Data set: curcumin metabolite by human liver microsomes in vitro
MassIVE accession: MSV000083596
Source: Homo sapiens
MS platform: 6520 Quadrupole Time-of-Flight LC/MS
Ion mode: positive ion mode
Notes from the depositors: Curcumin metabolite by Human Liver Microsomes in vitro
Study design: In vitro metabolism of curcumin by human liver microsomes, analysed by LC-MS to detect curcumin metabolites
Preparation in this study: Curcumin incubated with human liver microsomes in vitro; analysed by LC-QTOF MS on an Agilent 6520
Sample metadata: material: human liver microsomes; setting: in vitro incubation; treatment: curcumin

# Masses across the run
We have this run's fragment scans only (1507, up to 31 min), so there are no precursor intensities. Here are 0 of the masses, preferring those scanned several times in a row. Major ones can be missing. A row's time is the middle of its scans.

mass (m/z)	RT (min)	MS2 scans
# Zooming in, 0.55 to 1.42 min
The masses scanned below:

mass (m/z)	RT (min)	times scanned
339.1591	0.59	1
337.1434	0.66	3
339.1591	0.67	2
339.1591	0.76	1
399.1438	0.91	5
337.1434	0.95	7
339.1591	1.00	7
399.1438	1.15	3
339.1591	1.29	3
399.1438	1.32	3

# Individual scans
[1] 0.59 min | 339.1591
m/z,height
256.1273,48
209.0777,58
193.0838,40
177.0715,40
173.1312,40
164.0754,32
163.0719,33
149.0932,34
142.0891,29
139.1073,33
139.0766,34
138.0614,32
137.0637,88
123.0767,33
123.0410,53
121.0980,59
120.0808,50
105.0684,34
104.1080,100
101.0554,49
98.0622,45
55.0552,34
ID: Fragments with one fitting formula: 120.0808 C8H10N+. No formula scored well. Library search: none.

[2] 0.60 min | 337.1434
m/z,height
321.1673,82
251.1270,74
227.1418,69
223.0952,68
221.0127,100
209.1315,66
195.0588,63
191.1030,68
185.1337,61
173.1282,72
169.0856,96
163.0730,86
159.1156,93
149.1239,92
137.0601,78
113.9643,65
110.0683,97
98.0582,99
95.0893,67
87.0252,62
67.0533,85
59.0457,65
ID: Best ion formula, uncertain: C21H21O4+. This scan alone may not settle the call. Some main peaks are unassigned, so the spectrum may be mixed.

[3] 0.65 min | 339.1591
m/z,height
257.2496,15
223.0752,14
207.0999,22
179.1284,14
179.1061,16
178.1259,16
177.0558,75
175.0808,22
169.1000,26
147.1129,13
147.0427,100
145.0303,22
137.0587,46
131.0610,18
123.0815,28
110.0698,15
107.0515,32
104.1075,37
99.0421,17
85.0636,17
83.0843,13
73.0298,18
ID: Fragments with one fitting formula: 169.1000 C13H13+, 104.1075 C5H14NO+. No formula scored well. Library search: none.

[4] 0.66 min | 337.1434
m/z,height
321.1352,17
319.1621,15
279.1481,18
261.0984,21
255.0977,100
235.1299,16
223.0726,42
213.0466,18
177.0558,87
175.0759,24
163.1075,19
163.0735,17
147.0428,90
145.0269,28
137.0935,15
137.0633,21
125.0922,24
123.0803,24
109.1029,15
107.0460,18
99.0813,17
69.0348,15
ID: No formula scored well. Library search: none.

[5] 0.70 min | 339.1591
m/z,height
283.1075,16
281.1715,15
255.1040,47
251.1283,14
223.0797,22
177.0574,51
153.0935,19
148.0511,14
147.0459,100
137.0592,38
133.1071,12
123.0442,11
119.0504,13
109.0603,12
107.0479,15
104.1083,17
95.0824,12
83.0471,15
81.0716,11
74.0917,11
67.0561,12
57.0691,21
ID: Best ion formula, uncertain: C21H23O4+. Some main peaks are unassigned, so the spectrum may be mixed.

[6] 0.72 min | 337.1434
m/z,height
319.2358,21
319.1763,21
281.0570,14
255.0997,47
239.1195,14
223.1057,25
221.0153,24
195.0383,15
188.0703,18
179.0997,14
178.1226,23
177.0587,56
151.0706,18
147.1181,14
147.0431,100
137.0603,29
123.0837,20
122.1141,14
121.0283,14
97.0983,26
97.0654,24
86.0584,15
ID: Fragments with one fitting formula: 137.0603 C8H9O2+, 97.0654 C6H9O+. No formula scored well. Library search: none.

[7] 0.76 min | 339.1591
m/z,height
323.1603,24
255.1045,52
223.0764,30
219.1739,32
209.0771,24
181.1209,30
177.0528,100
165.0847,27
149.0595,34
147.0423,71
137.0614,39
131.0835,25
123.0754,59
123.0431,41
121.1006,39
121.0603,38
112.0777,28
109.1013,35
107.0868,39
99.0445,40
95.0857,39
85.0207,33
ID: Best ion formula, uncertain: C21H23O4+. Some main peaks are unassigned, so the spectrum may be mixed.

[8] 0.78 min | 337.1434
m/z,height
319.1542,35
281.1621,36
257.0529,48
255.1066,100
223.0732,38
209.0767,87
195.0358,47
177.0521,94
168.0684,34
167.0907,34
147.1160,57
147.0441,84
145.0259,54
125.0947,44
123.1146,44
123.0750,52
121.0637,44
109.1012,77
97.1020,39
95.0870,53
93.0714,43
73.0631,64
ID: Best ion formula, uncertain: C21H21O4+. This scan alone may not settle the call. Some main peaks are unassigned, so the spectrum may be mixed.

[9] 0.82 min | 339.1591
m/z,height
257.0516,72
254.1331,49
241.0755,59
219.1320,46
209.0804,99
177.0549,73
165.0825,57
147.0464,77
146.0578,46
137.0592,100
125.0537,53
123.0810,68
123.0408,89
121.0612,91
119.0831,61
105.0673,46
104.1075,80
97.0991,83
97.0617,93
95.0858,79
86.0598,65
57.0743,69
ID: Best ion formula, uncertain: C21H23O4+. Some main peaks are unassigned, so the spectrum may be mixed.

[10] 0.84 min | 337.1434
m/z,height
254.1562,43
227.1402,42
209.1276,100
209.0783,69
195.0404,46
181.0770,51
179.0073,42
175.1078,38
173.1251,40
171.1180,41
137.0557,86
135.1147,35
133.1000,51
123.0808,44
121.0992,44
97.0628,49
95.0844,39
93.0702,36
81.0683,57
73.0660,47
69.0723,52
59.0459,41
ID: Best ion formula, uncertain: C21H21O4+. This scan alone may not settle the call. Some main peaks are unassigned, so the spectrum may be mixed.

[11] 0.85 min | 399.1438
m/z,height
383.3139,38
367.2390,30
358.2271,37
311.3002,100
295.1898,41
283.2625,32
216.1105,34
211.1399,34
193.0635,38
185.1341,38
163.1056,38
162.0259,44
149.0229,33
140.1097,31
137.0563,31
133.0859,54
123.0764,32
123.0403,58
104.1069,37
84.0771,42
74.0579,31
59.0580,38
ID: Fragments with one fitting formula: 133.0859 C6H13O3+, 104.1069 C5H14NO+. No formula scored well. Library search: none.

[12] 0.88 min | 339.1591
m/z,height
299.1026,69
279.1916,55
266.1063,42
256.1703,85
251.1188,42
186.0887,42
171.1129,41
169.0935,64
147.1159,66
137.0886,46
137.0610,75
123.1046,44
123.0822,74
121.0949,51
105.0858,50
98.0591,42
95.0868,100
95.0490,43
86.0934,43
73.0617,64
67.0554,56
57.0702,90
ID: Best ion formula, uncertain: C21H23O4+. Some main peaks are unassigned, so the spectrum may be mixed.

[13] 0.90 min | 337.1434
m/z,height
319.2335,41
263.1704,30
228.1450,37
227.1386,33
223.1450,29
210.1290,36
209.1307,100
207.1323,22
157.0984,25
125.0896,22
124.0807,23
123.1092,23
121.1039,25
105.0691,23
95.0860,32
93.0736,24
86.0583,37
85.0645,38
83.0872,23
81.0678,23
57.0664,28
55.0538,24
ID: Best ion formula, uncertain: C21H21O4+. This scan alone may not settle the call. Some main peaks are unassigned, so the spectrum may be mixed.

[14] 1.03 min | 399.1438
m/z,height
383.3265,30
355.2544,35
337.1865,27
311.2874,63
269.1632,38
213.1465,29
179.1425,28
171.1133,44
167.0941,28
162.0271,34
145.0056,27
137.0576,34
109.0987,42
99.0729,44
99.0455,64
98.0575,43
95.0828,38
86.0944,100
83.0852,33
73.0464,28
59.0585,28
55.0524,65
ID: Fragments with one fitting formula: 83.0852 C6H11+. No formula scored well. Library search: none.

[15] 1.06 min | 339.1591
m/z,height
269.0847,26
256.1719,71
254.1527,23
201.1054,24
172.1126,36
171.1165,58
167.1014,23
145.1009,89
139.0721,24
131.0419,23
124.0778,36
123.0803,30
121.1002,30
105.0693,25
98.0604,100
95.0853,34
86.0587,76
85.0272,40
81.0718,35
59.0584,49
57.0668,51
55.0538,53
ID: Fragments with one fitting formula: 172.1126 C12H14N+, 171.1165 C13H15+, 145.1009 C11H13+, 121.1002 C9H13+, 105.0693 C8H9+, 98.0604 C5H8NO+, 95.0853 C7H11+, 55.0538 C4H7+. No formula scored well. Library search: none.

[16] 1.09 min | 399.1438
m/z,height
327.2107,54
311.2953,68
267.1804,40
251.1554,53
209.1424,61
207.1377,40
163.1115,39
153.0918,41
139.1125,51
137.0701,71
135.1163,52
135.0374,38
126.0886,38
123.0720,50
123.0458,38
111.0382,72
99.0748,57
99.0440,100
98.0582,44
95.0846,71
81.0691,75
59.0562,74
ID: Best ion formula, uncertain: C22H23O7+. Some main peaks are unassigned, so the spectrum may be mixed.

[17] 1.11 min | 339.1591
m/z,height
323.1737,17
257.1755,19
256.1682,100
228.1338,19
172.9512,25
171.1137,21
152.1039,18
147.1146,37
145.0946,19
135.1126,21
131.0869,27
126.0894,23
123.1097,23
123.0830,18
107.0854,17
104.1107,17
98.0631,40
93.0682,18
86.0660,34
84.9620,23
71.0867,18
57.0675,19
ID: Fragments with one fitting formula: 107.0854 C8H11+. No formula scored well. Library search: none.

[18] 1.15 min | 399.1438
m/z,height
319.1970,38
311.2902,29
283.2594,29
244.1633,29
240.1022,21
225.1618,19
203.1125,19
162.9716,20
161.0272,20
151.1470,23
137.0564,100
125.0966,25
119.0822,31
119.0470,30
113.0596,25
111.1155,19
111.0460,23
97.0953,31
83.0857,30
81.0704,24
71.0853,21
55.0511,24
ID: Fragments with one fitting formula: 151.1470 C11H19+, 125.0966 C8H13O+, 113.0596 C6H9O2+, 111.1155 C8H15+, 83.0857 C6H11+, 81.0704 C6H9+, 71.0853 C5H11+. No formula scored well. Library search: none.

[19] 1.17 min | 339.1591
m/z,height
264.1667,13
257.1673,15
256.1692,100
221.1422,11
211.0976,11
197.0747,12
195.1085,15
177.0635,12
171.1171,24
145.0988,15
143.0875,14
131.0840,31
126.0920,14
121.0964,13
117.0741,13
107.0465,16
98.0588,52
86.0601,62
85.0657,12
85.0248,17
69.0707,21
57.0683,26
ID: Fragments with one fitting formula: 171.1171 C13H15+, 126.0920 C7H12NO+, 121.0964 C4H13N2O2+, 86.0601 C4H8NO+, 69.0707 C5H9+. No formula scored well. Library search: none.

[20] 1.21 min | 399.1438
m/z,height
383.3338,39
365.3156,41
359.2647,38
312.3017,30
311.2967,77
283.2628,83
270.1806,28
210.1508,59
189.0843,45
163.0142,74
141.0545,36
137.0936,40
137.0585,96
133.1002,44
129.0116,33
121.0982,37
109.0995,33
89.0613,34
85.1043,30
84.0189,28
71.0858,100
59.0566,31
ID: Fragments with one fitting formula: 141.0545 C7H9O3+, 133.1002 C10H13+, 71.0858 C5H11+. No formula scored well. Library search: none.

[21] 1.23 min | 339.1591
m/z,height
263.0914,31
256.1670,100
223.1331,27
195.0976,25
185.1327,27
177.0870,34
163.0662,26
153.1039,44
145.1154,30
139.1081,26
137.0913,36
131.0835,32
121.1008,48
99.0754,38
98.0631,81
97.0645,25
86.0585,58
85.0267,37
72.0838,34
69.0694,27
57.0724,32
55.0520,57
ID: Fragments with one fitting formula: 121.1008 C9H13+, 69.0694 C5H9+. No formula scored well. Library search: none.

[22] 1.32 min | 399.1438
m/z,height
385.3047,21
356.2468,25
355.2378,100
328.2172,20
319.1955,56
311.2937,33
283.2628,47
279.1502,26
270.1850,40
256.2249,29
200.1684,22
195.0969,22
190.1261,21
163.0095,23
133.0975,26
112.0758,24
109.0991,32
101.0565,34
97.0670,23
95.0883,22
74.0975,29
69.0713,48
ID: Fragments with one fitting formula: 112.0758 C6H10NO+. No formula scored well. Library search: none.

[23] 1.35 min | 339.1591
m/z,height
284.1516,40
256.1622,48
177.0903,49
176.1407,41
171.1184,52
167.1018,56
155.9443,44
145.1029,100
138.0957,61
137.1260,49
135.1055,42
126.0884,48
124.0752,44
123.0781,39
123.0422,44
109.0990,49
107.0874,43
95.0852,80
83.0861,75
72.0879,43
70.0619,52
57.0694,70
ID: Best ion formula, uncertain: C21H23O4+. Some main peaks are unassigned, so the spectrum may be mixed.

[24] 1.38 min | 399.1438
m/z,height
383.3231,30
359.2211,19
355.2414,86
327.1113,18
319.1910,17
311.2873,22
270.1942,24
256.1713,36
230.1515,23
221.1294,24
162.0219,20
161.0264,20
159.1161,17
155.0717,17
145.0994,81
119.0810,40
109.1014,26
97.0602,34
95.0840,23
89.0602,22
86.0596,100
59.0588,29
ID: Fragments with one fitting formula: 159.1161 C12H15+, 119.0810 C4H11N2O2+, 109.1014 C8H13+, 89.0602 C4H9O2+, 86.0596 C4H8NO+. No formula scored well. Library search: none.

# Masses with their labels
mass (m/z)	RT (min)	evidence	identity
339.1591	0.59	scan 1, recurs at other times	unassigned (perhaps background, or a peak's tail)
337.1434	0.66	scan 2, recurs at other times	tentatively C21H21O4+ (the spectrum may be mixed) (perhaps background, or a peak's tail)
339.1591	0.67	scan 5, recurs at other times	tentatively C21H23O4+ (the spectrum may be mixed) (perhaps background, or a peak's tail)
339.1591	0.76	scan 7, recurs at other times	tentatively C21H23O4+ (the spectrum may be mixed) (perhaps background, or a peak's tail)
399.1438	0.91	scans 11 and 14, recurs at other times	unassigned (perhaps background, or a peak's tail)
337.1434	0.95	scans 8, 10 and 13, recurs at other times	tentatively C21H21O4+ (the spectrum may be mixed) (perhaps background, or a peak's tail)
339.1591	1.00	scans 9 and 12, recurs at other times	tentatively C21H23O4+ (the spectrum may be mixed) (perhaps background, or a peak's tail)
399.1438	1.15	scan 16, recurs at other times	tentatively C22H23O7+ (the spectrum may be mixed) (perhaps background, or a peak's tail)
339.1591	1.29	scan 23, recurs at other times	tentatively C21H23O4+ (the spectrum may be mixed) (perhaps background, or a peak's tail)
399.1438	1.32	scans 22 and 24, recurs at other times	unassigned (perhaps background, or a peak's tail)